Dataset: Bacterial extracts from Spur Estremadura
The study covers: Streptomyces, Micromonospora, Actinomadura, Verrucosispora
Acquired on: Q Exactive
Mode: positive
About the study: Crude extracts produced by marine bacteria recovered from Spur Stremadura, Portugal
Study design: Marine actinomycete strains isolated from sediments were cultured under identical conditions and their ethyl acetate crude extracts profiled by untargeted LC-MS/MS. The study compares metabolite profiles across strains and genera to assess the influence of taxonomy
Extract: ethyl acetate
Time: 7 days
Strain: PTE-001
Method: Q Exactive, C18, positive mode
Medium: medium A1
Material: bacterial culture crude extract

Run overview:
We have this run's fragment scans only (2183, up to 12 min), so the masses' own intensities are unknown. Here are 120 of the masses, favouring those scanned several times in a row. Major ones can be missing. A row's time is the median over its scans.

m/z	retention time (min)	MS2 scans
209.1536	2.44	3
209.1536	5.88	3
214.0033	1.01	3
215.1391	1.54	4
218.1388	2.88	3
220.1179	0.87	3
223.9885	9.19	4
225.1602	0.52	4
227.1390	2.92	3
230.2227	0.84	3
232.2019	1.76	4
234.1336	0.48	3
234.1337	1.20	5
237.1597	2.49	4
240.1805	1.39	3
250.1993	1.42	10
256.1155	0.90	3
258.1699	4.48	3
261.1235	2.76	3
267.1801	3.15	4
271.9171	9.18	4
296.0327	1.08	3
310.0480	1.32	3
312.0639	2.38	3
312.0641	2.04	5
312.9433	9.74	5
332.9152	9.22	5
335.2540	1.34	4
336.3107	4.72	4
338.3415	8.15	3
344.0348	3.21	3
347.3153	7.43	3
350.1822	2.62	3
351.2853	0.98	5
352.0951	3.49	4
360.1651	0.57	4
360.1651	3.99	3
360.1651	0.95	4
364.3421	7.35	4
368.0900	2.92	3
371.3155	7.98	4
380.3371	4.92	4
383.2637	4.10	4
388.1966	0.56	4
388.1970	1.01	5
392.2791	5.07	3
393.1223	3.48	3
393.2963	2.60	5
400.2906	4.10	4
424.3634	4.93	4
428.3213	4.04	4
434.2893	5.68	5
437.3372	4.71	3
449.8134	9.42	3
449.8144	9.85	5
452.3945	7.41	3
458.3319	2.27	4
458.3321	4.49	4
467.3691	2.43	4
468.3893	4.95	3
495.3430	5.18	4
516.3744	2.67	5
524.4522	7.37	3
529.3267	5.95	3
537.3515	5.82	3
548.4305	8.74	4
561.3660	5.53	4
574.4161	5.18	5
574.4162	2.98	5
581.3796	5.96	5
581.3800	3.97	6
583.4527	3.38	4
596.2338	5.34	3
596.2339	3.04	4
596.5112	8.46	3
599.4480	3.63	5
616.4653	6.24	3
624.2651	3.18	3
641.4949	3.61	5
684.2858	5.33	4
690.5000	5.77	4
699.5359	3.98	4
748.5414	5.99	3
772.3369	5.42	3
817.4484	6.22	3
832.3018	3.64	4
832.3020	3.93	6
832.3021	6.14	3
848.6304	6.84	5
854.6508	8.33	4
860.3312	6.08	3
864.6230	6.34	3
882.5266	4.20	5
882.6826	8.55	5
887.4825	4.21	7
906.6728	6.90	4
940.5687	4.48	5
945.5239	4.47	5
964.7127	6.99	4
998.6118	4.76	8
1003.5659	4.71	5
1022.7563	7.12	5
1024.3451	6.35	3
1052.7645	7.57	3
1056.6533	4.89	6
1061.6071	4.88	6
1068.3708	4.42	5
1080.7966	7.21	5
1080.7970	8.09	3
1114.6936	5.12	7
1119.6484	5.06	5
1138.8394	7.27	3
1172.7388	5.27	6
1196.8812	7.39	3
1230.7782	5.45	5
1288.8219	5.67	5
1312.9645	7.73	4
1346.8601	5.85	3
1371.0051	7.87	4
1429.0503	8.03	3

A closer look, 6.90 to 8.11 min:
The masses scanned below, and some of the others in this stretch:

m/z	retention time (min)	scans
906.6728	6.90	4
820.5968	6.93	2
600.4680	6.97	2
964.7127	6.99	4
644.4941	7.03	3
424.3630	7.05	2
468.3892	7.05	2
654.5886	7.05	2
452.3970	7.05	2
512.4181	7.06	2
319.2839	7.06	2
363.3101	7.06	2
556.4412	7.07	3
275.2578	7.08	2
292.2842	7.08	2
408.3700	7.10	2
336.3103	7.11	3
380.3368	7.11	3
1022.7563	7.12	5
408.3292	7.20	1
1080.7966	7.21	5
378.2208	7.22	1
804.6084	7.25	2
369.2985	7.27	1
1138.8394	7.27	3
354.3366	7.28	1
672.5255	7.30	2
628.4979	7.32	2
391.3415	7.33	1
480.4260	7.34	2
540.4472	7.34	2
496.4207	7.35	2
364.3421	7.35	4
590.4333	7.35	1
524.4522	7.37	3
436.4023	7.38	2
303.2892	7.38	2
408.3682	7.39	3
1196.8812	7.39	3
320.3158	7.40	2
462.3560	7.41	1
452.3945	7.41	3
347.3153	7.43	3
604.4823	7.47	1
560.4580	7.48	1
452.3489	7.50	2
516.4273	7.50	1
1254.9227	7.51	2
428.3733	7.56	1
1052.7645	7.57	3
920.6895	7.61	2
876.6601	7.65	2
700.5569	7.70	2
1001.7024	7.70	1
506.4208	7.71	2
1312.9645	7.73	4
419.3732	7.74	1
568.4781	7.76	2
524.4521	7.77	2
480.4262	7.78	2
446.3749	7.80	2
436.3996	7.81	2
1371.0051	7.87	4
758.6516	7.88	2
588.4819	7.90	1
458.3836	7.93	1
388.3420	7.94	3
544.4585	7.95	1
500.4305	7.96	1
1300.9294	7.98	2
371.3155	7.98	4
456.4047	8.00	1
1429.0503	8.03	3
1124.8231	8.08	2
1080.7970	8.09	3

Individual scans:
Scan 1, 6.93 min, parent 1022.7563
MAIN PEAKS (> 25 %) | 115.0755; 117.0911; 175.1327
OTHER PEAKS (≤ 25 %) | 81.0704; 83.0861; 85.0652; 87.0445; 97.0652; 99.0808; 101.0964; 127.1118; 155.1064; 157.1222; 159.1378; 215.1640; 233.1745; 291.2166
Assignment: [M+NH4]+ of C51H104O18; best candidate, uncertain: CC(O)COC(C)COC(C)COC(C)COC(C)COC(C)COC(C)COC(C)COC(C)COC(C)COC(C)COC(C)COC(C)COC(C)COC(C)COC(C)COC(C)CO. (p = 0.61).
Peak formulas, by exact mass:
- 81.0704 C6H9+
- 87.0445 C4H7O2+
- 97.0652 C6H9O+
- 99.0808 C6H11O+
- 101.0964 C6H13O+
- 115.0755 C6H11O2+
- 117.0911 C6H13O2+
- 157.1222 C9H17O2+
- 159.1378 C9H19O2+
- 175.1327 C9H19O3+
- 215.1640 C12H23O3+
- 233.1745 C12H25O4+
Structure candidates for C51H104O18 [M+NH4]+, most likely first:
- CC(O)COC(C)COC(C)COC(C)COC(C)COC(C)COC(C)COC(C)COC(C)COC(C)COC(C)COC(C)COC(C)COC(C)COC(C)COC(C)COC(C)CO, p=0.61
- something else, p=0.39

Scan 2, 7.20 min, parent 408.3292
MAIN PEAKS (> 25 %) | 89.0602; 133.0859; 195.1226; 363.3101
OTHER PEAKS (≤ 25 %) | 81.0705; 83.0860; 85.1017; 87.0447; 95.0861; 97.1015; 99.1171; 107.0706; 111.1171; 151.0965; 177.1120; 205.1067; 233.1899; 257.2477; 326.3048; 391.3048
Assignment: Fragments with one fitting formula: 151.0965 C6H15O4+, 133.0859 C6H13O3+, 107.0706 C4H11O3+, 97.1015 C7H13+, 89.0602 C4H9O2+, 85.1017 C6H13+. Often a marker: 133.0859 (polyethylene glycol unit), 89.0602 (polyethylene glycol unit); isomers are possible. No formula scored well. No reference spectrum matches.

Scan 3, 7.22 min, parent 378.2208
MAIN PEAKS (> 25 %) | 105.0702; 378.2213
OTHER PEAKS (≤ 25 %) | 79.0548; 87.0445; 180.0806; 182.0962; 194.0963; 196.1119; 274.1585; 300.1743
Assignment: C28H28N+; most likely C28H27N as [M+H]+. No structure assigned. (p = 1.00). Likely class: Benzene and substituted derivatives.
Peak formulas, by exact mass:
- 105.0702 C8H9+
- 180.0806 C13H10N+
- 194.0963 C14H12N+
- 196.1119 C14H14N+
- 300.1743 C22H22N+ (loss of C6H6)
- 378.2213 C28H28N+ precursor
Structure candidates for C28H27N [M+H]+, most likely first:
- 4-(1-phenylethyl)-N-[4-(1-phenylethyl)phenyl]aniline, CC(c1ccccc1)c1ccc(Nc2ccc(C(C)c3ccccc3)cc2)cc1, p=0.30
- 2-(1-phenylethyl)-N-[2-(1-phenylethyl)phenyl]aniline, CC(c1ccccc1)c1ccccc1Nc1ccccc1C(C)c1ccccc1, p=0.11
- 3-(1-phenylethyl)-N-[3-(1-phenylethyl)phenyl]aniline, CC(c1ccccc1)c1cccc(Nc2cccc(C(C)c3ccccc3)c2)c1, p=0.06
- something else, p=0.53

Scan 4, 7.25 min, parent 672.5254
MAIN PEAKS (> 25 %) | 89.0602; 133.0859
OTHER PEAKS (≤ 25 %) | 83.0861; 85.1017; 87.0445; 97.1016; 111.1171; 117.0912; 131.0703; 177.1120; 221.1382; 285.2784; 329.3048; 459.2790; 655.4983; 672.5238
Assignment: C34H74NO11+; most likely C34H70O11 as [M+NH4]+. No structure assigned. (p = 0.98). Likely class: Organooxygen compounds.
Peak formulas, by exact mass:
- 83.0861 C6H11+
- 85.1017 C6H13+
- 87.0445 C4H7O2+
- 89.0602 C4H9O2+
- 97.1016 C7H13+
- 117.0912 C6H13O2+
- 133.0859 C6H13O3+
- 177.1120 C8H17O4+
- 285.2784 C18H37O2+
- 655.4983 C34H71O11+ (loss of NH3)
- 672.5238 C34H74NO11+ precursor
Structure candidates for C34H70O11 [M+NH4]+, most likely first:
- CCCCCCCCCCCCCCOCCOCCOCCOCCOCCOCCOCCOCCOCCOCCO, p=0.50
- something else, p=0.50

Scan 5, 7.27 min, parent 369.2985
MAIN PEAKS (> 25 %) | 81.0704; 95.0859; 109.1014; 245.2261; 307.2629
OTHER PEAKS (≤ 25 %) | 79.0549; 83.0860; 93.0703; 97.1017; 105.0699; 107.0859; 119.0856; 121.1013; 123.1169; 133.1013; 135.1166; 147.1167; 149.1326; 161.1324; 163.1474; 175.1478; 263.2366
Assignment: C22H41O4+; most likely C22H40O4 as [M+H]+. No structure assigned. (p = 0.96). Likely class: Fatty Acyls.
Peak formulas, by exact mass:
- 79.0549 C6H7+
- 81.0704 C6H9+
- 83.0860 C6H11+
- 93.0703 C7H9+
- 95.0859 C7H11+
- 97.1017 C7H13+
- 105.0699 C8H9+
- 107.0859 C8H11+
- 109.1014 C8H13+
- 119.0856 C9H11+
- 121.1013 C9H13+
- 123.1169 C9H15+
- 133.1013 C10H13+
- 135.1166 C10H15+
- 147.1167 C11H15+
- 149.1326 C11H17+
- 161.1324 C12H17+
- 163.1474 C12H19+
- 175.1478 C13H19+
- 263.2366 C18H31O+
- 307.2629 C20H35O2+ (loss of C2H6O2)
Structure candidates, most likely first:
- 2-(2-hydroxyethoxy)ethyl (9Z,12Z)-octadeca-9,12-dienoate, CCCCCC=CCC=CCCCCCCCC(=O)OCCOCCO as [M+H]+, p=0.44
- 2-(2-hydroxyethoxy)ethyl (Z,12R)-12-hydroxyoctadec-9-enoate, CCCCCCC(O)CC=CCCCCCCCC(=O)OCCOCCO as [M+H-H2O]+, p=0.03
- something else, p=0.53

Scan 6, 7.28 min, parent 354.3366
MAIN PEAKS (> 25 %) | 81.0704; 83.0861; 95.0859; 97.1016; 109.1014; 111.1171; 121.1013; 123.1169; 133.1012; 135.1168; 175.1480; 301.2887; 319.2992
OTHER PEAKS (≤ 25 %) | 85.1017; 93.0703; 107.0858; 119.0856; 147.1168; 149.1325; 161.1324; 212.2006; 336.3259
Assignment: The ion is C22H44NO2+. (p = 0.96).
Peak formulas, by exact mass:
- 81.0704 C6H9+
- 83.0861 C6H11+
- 85.1017 C6H13+
- 93.0703 C7H9+
- 95.0859 C7H11+
- 97.1016 C7H13+
- 107.0858 C8H11+
- 109.1014 C8H13+
- 111.1171 C8H15+
- 119.0856 C9H11+
- 121.1013 C9H13+
- 123.1169 C9H15+
- 133.1012 C10H13+
- 135.1168 C10H15+
- 147.1168 C11H15+
- 149.1325 C11H17+
- 161.1324 C12H17+
- 175.1480 C13H19+
- 212.2006 C13H26NO+
- 301.2887 C22H37+ (loss of 2 H2O + NH3)
- 319.2992 C22H39O+ (loss of H2O + NH3)
- 336.3259 C22H42NO+ (loss of H2O)

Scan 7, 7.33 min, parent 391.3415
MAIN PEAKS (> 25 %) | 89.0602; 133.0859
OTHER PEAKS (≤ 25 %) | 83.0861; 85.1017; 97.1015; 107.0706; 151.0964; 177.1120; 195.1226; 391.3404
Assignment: The ion is C22H47O5+. (p = 1.00). Likely class: Organooxygen compounds.
Peak formulas, by exact mass:
- 85.1017 C6H13+
- 107.0706 C4H11O3+
- 151.0964 C6H15O4+
- 195.1226 C8H19O5+
- 391.3404 C22H47O5+ precursor

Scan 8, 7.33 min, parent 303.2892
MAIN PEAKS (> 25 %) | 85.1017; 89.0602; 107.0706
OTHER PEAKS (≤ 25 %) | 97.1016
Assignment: The ion is C18H39O3+. (p = 1.00).
Peak formulas, by exact mass:
- 85.1017 C6H13+
- 107.0706 C4H11O3+

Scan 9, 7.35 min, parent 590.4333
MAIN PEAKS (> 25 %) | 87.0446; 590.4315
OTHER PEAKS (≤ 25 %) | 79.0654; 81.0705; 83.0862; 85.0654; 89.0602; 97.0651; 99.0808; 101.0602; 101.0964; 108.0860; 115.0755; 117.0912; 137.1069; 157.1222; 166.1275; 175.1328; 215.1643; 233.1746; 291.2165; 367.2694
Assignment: Fragments with one fitting formula: 157.1222 C9H17O2+, 117.0912 C6H13O2+, 115.0755 C6H11O2+, 101.0964 C6H13O+, 101.0602 C5H9O2+, 99.0808 C6H11O+, 97.0651 C6H9O+, 87.0446 C4H7O2+. No formula scored well. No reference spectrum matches.

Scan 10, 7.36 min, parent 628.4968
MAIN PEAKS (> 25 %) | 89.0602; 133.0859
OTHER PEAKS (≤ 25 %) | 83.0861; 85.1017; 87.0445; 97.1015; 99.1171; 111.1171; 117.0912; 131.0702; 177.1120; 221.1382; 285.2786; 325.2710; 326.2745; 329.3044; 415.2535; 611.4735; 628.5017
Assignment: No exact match. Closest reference: Polidocanol, CCCCCCCCCCCCOCCOCCOCCOCCOCCOCCOCCOCCOCCO ([M+NH4]+ 600.4681), shifted by +28.0313 (+C2H4). Likely C32H66O10, observed as [M+NH4]+. Most simply C2H4 more (chain two carbons longer, or two methyls), position undetermined. The link is tentative.
Peak formulas, by exact mass:
- 83.0861 C6H11+
- 85.1017 C6H13+
- 87.0445 C4H7O2+
- 89.0602 C4H9O2+
- 97.1015 C7H13+
- 99.1171 C7H15+
- 111.1171 C8H15+
- 117.0912 C6H13O2+
- 131.0702 C6H11O3+
- 133.0859 C6H13O3+
- 177.1120 C8H17O4+
- 221.1382 C10H21O5+
- 285.2786 C18H37O2+
- 329.3044 C20H41O3+
- 415.2535 C18H39O10+
- 611.4735 C32H67O10+ (loss of NH3)
- 628.5017 C32H70NO10+ precursor

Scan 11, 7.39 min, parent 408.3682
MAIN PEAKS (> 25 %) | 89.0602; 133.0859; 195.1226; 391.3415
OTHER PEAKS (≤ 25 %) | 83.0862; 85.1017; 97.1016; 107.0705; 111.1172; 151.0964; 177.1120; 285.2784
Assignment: Tentatively 2-[2-[2-(2-tetradecoxyethoxy)ethoxy]ethoxy]ethanol, CCCCCCCCCCCCCCOCCOCCOCCOCCO or a related isomer (C22H46O5, [M+NH4]+). (p = 0.69). Likely class: Organooxygen compounds.
Peak formulas, by exact mass:
- 85.1017 C6H13+
- 107.0705 C4H11O3+
- 151.0964 C6H15O4+
- 195.1226 C8H19O5+
- 391.3415 C22H47O5+ (loss of NH3)

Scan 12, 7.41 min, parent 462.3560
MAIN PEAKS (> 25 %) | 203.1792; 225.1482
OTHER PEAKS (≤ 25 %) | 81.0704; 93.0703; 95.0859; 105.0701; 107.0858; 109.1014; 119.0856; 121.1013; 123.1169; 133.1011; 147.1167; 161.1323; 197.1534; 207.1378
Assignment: C28H48NO4+; most likely C28H44O4 as [M+NH4]+. No structure assigned. (p = 0.96).
Peak formulas, by exact mass:
- 81.0704 C6H9+
- 95.0859 C7H11+
- 107.0858 C8H11+
- 109.1014 C8H13+
- 119.0856 C9H11+
- 133.1011 C10H13+
- 147.1167 C11H15+
- 161.1323 C12H17+
- 197.1534 C12H21O2+
- 203.1792 C15H23+
- 225.1482 C13H21O3+

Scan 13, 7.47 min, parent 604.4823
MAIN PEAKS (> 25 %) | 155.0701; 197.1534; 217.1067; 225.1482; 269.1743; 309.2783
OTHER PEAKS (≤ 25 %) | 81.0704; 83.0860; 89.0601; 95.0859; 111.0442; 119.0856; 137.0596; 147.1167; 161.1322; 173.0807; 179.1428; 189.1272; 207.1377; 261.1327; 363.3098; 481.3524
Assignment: Fragments with one fitting formula: 173.0807 C8H13O4+, 161.1322 C12H17+, 155.0701 C8H11O3+, 147.1167 C11H15+, 119.0856 C9H11+, 111.0442 C6H7O2+, 95.0859 C7H11+, 89.0601 C4H9O2+, 83.0860 C6H11+, 81.0704 C6H9+. Often a marker: 89.0601 (polyethylene glycol unit); isomers are possible. No formula scored well. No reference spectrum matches.

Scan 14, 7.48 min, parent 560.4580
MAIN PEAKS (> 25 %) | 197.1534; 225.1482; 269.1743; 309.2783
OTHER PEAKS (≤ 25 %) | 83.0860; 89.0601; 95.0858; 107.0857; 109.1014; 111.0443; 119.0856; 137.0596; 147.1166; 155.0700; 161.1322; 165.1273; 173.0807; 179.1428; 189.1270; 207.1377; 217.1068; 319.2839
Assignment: Fragments with one fitting formula: 161.1322 C12H17+, 155.0700 C8H11O3+, 147.1166 C11H15+, 119.0856 C9H11+, 111.0443 C6H7O2+, 89.0601 C4H9O2+. No formula scored well. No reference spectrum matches.

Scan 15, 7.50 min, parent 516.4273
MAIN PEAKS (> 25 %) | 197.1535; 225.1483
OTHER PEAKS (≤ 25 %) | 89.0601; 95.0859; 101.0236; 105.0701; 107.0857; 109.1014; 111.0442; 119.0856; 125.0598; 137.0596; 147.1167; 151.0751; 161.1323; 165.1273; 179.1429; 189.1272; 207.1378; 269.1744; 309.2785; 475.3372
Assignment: Tentative composition C29H58NO6+. A better scan would help confirm this. (p = 0.52).
Peak formulas, by exact mass:
- 95.0859 C7H11+
- 107.0857 C8H11+
- 111.0442 C6H7O2+
- 119.0856 C9H11+
- 137.0596 C8H9O2+
- 147.1167 C11H15+
- 161.1323 C12H17+
- 165.1273 C11H17O+
- 179.1429 C12H19O+
- 189.1272 C13H17O+
- 197.1535 C12H21O2+
- 207.1378 C13H19O2+
- 225.1483 C13H21O3+
- 269.1744 C15H25O4+
- 309.2785 C20H37O2+

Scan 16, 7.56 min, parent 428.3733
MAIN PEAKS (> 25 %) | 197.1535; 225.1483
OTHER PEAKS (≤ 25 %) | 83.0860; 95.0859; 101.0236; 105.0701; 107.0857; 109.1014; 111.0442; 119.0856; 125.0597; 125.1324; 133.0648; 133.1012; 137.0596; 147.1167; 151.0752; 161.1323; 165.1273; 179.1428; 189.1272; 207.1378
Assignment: The ion is C25H50NO4+. (p = 0.99).
Peak formulas, by exact mass:
- 95.0859 C7H11+
- 101.0236 C4H5O3+
- 107.0857 C8H11+
- 109.1014 C8H13+
- 111.0442 C6H7O2+
- 119.0856 C9H11+
- 125.0597 C7H9O2+
- 137.0596 C8H9O2+
- 147.1167 C11H15+
- 161.1323 C12H17+
- 165.1273 C11H17O+
- 179.1428 C12H19O+
- 189.1272 C13H17O+
- 197.1535 C12H21O2+
- 207.1378 C13H19O2+
- 225.1483 C13H21O3+

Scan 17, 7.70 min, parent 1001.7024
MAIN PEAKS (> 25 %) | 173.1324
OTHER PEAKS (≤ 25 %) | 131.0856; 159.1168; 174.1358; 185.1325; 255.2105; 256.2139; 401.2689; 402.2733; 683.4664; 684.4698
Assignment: Fragments with one fitting formula: 173.1324 C13H17+, 131.0856 C10H11+. No formula scored well. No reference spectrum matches.

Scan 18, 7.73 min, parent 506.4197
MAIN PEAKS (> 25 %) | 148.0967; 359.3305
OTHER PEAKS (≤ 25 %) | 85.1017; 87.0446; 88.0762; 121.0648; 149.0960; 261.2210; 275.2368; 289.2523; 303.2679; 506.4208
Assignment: Level 4: C31H56NO4+.
Peak formulas, by exact mass:
- 87.0446 C4H7O2+
- 88.0762 C4H10NO+
- 148.0967 C6H14NO3+
- 275.2368 C19H31O+
- 289.2523 C20H33O+
- 303.2679 C21H35O+
- 359.3305 C25H43O+
- 506.4208 C31H56NO4+ precursor

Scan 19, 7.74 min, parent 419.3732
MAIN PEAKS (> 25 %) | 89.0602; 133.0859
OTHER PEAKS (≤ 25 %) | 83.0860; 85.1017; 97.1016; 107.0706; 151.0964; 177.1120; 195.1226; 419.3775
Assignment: The ion is C24H51O5+. (p = 1.00). Likely class: Organooxygen compounds.
Peak formulas, by exact mass:
- 85.1017 C6H13+
- 97.1016 C7H13+
- 107.0706 C4H11O3+
- 151.0964 C6H15O4+
- 195.1226 C8H19O5+
- 419.3775 C24H51O5+ precursor

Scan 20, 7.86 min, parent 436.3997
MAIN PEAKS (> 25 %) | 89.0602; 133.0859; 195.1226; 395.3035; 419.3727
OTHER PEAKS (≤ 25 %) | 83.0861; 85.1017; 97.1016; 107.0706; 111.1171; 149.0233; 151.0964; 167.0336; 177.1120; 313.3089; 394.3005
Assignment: C24H54NO5+; most likely C24H50O5 as [M+NH4]+. No structure assigned. (p = 0.99). Likely class: Organooxygen compounds.
Peak formulas, by exact mass:
- 85.1017 C6H13+
- 97.1016 C7H13+
- 107.0706 C4H11O3+
- 151.0964 C6H15O4+
- 195.1226 C8H19O5+
- 419.3727 C24H51O5+ (loss of NH3)
Structure candidates for C24H50O5 [M+NH4]+, most likely first:
- 2-[2-[2-(2-hexadecoxyethoxy)ethoxy]ethoxy]ethanol, CCCCCCCCCCCCCCCCOCCOCCOCCOCCO, p=0.48
- something else, p=0.52

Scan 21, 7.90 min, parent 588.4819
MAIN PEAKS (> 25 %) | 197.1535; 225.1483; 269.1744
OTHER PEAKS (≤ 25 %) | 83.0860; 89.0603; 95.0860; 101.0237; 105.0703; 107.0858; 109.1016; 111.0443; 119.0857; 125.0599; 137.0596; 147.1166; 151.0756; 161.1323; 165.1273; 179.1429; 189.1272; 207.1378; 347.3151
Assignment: Formula candidates: C33H66NO7+, score 0.55. Assuming C33H66NO7+: fragments: 347.3151 C20H43O4+, 269.1744 C15H25O4+, 225.1483 C13H21O3+, 207.1378 C13H19O2+, 197.1535 C12H21O2+, 189.1272 C13H17O+, 179.1429 C12H19O+, 165.1273 C11H17O+, 161.1323 C12H17+, 147.1166 C11H15+, 137.0596 C8H9O2+, 125.0599 C7H9O2+, 119.0857 C9H11+, 111.0443 C6H7O2+, 109.1016 C8H13+, 107.0858 C8H11+, 101.0237 C4H5O3+. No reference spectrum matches.

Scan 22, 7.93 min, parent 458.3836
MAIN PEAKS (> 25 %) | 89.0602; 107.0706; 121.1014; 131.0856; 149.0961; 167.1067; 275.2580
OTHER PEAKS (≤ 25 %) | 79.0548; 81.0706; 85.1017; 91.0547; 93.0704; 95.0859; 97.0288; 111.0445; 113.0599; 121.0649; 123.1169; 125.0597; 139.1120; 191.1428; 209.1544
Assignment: The ion is C26H52NO5+. (p = 0.99).
Peak formulas, by exact mass:
- 79.0548 C6H7+
- 81.0706 C6H9+
- 85.1017 C6H13+
- 93.0704 C7H9+
- 97.0288 C5H5O2+
- 107.0706 C4H11O3+
- 111.0445 C6H7O2+
- 113.0599 C6H9O2+
- 121.0649 C8H9O+
- 121.1014 C9H13+
- 125.0597 C7H9O2+
- 131.0856 C10H11+
- 139.1120 C9H15O+
- 149.0961 C10H13O+
- 167.1067 C10H15O2+
- 275.2580 C16H35O3+

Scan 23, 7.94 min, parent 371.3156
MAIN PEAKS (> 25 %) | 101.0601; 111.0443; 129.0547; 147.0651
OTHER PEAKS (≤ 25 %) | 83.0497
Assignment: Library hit: Di(2-ethylhexyl) adipate; C22H42O4; [M+H]+; CCCCC(CC)COC(=O)CCCCC(=O)OCC(CC)CCCC. (Lipids and lipid-like molecules / Fatty Acyls).
Peak formulas, by exact mass:
- 83.0497 C5H7O+
- 101.0601 C5H9O2+
- 111.0443 C6H7O2+
- 129.0547 C6H9O3+
- 147.0651 C6H11O4+

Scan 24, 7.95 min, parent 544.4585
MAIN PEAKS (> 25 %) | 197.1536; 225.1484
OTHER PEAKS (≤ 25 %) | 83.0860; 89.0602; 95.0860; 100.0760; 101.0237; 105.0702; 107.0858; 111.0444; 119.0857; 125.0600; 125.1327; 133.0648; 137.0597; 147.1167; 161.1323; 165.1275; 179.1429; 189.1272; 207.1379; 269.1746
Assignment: Fragments with one fitting formula: 161.1323 C12H17+, 147.1167 C11H15+, 137.0597 C8H9O2+, 119.0857 C9H11+. Formula candidates: C31H62NO6+, score 0.49. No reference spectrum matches.

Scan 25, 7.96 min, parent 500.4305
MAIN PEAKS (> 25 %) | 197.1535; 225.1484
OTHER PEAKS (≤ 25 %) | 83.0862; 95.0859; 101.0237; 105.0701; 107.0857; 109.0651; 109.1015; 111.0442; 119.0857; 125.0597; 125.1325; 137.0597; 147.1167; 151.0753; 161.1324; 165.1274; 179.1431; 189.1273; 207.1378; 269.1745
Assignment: Tentative composition C29H58NO5+. (p = 0.84).
Peak formulas, by exact mass:
- 95.0859 C7H11+
- 101.0237 C4H5O3+
- 107.0857 C8H11+
- 111.0442 C6H7O2+
- 119.0857 C9H11+
- 125.0597 C7H9O2+
- 137.0597 C8H9O2+
- 147.1167 C11H15+
- 161.1324 C12H17+
- 165.1274 C11H17O+
- 179.1431 C12H19O+
- 189.1273 C13H17O+
- 197.1535 C12H21O2+
- 207.1378 C13H19O2+
- 225.1484 C13H21O3+
- 269.1745 C15H25O4+

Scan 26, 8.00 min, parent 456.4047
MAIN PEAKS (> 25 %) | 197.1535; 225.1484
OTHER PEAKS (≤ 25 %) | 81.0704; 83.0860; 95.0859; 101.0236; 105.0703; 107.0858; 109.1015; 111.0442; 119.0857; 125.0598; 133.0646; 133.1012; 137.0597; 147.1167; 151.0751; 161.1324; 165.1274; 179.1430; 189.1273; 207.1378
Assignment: Tentative composition C27H54NO4+. (p = 0.63).
Peak formulas, by exact mass:
- 95.0859 C7H11+
- 101.0236 C4H5O3+
- 107.0858 C8H11+
- 109.1015 C8H13+
- 111.0442 C6H7O2+
- 119.0857 C9H11+
- 125.0598 C7H9O2+
- 137.0597 C8H9O2+
- 147.1167 C11H15+
- 161.1324 C12H17+
- 165.1274 C11H17O+
- 179.1430 C12H19O+
- 189.1273 C13H17O+
- 197.1535 C12H21O2+
- 207.1378 C13H19O2+
- 225.1484 C13H21O3+

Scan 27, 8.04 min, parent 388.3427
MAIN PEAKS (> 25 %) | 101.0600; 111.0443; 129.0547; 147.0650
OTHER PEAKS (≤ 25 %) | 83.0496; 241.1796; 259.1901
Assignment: Comes out with scan 23, and the two masses fit one molecule, C22H42O4, as [M+H]+ there and [M+NH4]+ here. C22H42O4, seen as [M+NH4]+; assigned to Di(2-ethylhexyl) adipate, CCCCC(CC)COC(=O)CCCCC(=O)OCC(CC)CCCC. (p = 0.91). Likely class: Fatty Acyls.
Peak formulas, by exact mass:
- 83.0496 C5H7O+
- 101.0600 C5H9O2+
- 111.0443 C6H7O2+
- 129.0547 C6H9O3+
- 147.0650 C6H11O4+
- 259.1901 C14H27O4+
Structure candidates for C22H42O4 [M+NH4]+, most likely first:
- Di(2-ethylhexyl) adipate, CCCCC(CC)COC(=O)CCCCC(=O)OCC(CC)CCCC, p=0.91
- something else, p=0.09

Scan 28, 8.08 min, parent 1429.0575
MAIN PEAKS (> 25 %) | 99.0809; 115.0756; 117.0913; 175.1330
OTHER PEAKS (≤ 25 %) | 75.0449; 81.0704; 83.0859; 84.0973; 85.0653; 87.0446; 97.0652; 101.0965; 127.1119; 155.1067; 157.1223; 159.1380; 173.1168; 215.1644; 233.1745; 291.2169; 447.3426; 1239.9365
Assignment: Fragments with one fitting formula: 159.1380 C9H19O2+, 157.1223 C9H17O2+, 117.0913 C6H13O2+, 115.0756 C6H11O2+, 101.0965 C6H13O+, 99.0809 C6H11O+, 97.0652 C6H9O+, 85.0653 C5H9O+. No formula scored well. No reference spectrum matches.

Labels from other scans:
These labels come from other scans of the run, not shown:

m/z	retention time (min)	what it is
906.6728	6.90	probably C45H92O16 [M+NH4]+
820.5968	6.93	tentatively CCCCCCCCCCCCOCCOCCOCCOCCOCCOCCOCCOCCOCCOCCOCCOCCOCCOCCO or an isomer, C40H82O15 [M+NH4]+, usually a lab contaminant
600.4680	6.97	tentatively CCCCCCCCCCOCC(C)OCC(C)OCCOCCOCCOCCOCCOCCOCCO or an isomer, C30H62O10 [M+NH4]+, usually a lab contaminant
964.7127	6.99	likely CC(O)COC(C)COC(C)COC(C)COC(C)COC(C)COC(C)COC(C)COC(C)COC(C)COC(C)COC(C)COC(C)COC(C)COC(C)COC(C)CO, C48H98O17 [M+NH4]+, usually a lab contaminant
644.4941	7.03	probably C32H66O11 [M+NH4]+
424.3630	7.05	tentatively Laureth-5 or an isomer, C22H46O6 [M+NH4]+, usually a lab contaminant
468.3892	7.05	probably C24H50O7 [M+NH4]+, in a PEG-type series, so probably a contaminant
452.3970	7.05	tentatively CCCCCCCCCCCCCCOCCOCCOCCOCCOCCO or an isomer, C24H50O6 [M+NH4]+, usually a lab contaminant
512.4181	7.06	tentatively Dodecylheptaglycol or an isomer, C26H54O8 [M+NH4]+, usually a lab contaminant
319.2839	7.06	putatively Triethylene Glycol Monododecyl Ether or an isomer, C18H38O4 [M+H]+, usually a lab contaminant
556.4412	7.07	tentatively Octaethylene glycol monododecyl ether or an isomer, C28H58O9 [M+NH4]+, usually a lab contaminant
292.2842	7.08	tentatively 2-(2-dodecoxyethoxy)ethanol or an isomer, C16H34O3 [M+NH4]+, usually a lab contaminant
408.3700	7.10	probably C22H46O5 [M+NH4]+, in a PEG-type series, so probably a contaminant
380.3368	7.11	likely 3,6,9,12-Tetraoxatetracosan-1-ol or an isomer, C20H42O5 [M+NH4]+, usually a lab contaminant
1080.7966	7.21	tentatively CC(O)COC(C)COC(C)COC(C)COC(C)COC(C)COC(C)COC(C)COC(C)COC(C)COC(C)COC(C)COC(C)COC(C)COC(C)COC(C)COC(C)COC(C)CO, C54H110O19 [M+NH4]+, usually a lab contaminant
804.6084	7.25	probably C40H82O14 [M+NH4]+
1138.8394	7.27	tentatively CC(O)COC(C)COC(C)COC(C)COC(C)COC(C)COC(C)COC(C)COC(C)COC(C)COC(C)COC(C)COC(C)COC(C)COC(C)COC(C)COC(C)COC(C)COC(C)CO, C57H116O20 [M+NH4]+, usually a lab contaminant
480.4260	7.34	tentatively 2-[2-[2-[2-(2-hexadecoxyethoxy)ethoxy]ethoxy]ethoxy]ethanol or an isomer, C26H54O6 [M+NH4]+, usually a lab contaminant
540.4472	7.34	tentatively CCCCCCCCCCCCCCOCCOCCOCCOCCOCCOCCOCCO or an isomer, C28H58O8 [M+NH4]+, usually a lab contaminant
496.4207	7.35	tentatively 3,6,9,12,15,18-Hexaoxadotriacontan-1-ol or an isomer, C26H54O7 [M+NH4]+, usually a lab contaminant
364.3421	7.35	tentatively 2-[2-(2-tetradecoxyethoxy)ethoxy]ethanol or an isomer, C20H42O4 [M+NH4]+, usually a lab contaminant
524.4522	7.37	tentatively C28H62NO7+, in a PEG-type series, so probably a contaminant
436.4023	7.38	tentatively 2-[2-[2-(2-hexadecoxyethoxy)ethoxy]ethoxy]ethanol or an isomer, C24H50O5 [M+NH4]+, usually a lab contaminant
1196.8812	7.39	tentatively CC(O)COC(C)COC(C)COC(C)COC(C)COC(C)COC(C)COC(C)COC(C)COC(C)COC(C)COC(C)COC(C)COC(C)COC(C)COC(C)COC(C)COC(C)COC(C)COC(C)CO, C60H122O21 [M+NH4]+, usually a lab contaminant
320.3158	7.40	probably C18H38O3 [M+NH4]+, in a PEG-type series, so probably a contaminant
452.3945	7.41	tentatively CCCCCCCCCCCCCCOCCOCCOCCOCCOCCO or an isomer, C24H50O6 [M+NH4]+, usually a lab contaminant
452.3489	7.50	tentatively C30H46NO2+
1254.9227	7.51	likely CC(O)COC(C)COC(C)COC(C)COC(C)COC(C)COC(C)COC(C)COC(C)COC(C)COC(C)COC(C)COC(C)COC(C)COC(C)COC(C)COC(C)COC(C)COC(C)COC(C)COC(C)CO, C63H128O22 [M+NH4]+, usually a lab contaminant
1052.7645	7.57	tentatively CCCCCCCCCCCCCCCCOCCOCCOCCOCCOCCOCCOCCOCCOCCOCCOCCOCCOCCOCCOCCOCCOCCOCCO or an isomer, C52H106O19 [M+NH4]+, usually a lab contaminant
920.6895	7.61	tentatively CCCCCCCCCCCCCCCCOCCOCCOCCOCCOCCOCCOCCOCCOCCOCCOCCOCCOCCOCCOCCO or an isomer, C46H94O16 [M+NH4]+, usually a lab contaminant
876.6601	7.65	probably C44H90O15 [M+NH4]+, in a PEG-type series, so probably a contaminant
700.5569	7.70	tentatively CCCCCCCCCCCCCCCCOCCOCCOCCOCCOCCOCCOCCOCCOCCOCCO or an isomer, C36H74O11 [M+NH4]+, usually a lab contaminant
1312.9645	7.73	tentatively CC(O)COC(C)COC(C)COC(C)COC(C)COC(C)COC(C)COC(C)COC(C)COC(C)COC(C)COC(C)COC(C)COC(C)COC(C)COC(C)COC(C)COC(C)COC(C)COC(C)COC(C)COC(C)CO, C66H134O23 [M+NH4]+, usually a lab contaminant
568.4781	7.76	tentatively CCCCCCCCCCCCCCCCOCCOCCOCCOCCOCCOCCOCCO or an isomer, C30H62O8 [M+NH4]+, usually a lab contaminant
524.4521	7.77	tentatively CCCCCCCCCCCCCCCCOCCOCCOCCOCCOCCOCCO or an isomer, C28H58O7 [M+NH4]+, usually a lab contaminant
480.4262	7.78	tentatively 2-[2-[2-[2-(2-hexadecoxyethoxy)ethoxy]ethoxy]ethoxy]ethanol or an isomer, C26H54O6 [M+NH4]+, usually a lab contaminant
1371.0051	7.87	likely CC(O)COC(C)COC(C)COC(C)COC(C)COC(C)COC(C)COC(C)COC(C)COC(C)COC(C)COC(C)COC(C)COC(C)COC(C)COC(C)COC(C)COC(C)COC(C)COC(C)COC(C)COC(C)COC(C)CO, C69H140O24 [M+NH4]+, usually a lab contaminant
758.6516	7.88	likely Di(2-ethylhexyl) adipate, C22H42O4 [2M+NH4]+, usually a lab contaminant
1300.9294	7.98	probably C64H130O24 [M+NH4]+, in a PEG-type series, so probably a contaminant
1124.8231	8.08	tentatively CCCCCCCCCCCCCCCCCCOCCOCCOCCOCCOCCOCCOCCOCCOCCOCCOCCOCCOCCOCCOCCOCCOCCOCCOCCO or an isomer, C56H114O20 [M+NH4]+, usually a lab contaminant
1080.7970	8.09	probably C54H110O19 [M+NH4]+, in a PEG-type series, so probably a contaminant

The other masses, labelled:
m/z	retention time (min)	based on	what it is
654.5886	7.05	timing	probably [2M+NH4]+ of the molecule that gives 319.2839 (putatively Triethylene Glycol Monododecyl Ether or an isomer), usually a lab contaminant
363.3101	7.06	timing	probably [M+H]+ of the molecule that gives 380.3368 (likely 3,6,9,12-Tetraoxatetracosan-1-ol or an isomer), usually a lab contaminant
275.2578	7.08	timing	probably [M+H]+ of the molecule that gives 292.2842 (tentatively 2-(2-dodecoxyethoxy)ethanol or an isomer), usually a lab contaminant
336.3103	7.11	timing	probably [M+NH4]+ of the molecule that gives 319.2839 (putatively Triethylene Glycol Monododecyl Ether or an isomer), usually a lab contaminant
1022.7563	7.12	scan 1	tentatively CC(O)COC(C)COC(C)COC(C)COC(C)COC(C)COC(C)COC(C)COC(C)COC(C)COC(C)COC(C)COC(C)COC(C)COC(C)COC(C)COC(C)CO, C51H104O18 [M+NH4]+, usually a lab contaminant
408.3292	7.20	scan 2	no label
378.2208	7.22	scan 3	probably C28H27N [M+H]+
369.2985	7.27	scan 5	probably C22H40O4 [M+H]+
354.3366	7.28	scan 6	C22H44NO2+
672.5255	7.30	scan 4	probably C34H70O11 [M+NH4]+, in a PEG-type series, so probably a contaminant
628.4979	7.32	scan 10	probably C32H66O10 [M+NH4]+, in a PEG-type series, so probably a contaminant
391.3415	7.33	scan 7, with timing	probably [M+H]+ of the molecule that gives 408.3682 (C22H46O5), usually a lab contaminant
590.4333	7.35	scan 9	no label
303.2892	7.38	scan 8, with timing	probably [M+H]+ of the molecule that gives 320.3158 (C18H38O3), in a PEG-type series, so probably a contaminant
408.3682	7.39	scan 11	tentatively 2-[2-[2-(2-tetradecoxyethoxy)ethoxy]ethoxy]ethanol or an isomer, C22H46O5 [M+NH4]+, usually a lab contaminant
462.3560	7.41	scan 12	probably C28H44O4 [M+NH4]+
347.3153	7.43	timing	probably [M+H]+ of the molecule that gives 364.3421 (tentatively 2-[2-(2-tetradecoxyethoxy)ethoxy]ethanol or an isomer), usually a lab contaminant
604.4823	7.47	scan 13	no label
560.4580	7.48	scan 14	no label
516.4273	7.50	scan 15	tentatively C29H58NO6+
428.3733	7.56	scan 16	C25H50NO4+
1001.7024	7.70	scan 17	no label
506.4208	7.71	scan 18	C31H56NO4+
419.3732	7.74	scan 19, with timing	probably [M+H]+ of the molecule that gives 436.3996 (C24H50O5), in a PEG-type series, so probably a contaminant
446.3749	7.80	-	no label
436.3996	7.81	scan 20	probably C24H50O5 [M+NH4]+, in a PEG-type series, so probably a contaminant
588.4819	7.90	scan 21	no label
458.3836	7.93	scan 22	C26H52NO5+
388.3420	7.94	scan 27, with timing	probably [M+NH4]+ of the molecule that gives 371.3155 (putatively Di(2-ethylhexyl) adipate), usually a lab contaminant
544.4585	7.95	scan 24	no label
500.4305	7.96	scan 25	tentatively C29H58NO5+
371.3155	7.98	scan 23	putatively Di(2-ethylhexyl) adipate, C22H42O4 [M+H]+, usually a lab contaminant
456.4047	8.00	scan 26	tentatively C27H54NO4+
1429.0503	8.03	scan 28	no label

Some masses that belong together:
- At 7.06 min, 3 masses probably come from one molecule, putatively Triethylene Glycol Monododecyl Ether or an isomer (C18H38O4), usually a lab contaminant: 319.2839 [M+H]+, 336.3103 [M+NH4]+ and 654.5886 [2M+NH4]+.
- At 7.08 min, 2 masses probably come from one molecule, tentatively 2-(2-dodecoxyethoxy)ethanol or an isomer (C16H34O3), usually a lab contaminant: 292.2842 [M+NH4]+ and 275.2578 [M+H]+.
- At 7.11 min, 2 masses probably come from one molecule, likely 3,6,9,12-Tetraoxatetracosan-1-ol or an isomer (C20H42O5), usually a lab contaminant: 380.3368 [M+NH4]+ and 363.3101 [M+H]+.
- At 7.35 min, 2 masses probably come from one molecule, tentatively 2-[2-(2-tetradecoxyethoxy)ethoxy]ethanol or an isomer (C20H42O4), usually a lab contaminant: 364.3421 [M+NH4]+ and 347.3153 [M+H]+.
- At 7.39 min, 2 masses probably come from one molecule, tentatively 2-[2-[2-(2-tetradecoxyethoxy)ethoxy]ethoxy]ethanol or an isomer (C22H46O5), usually a lab contaminant: 408.3682 [M+NH4]+ and 391.3415 [M+H]+.
- At 7.40 min, 2 masses probably come from one molecule, C18H38O3, in a PEG-type series, so probably a contaminant: 320.3158 [M+NH4]+ and 303.2892 [M+H]+.
- At 7.81 min, 2 masses probably come from one molecule, C24H50O5, in a PEG-type series, so probably a contaminant: 436.3996 [M+NH4]+ and 419.3732 [M+H]+.
- At 7.98 min, 2 masses probably come from one molecule, putatively Di(2-ethylhexyl) adipate (C22H42O4), usually a lab contaminant: 371.3155 [M+H]+ and 388.3420 [M+NH4]+.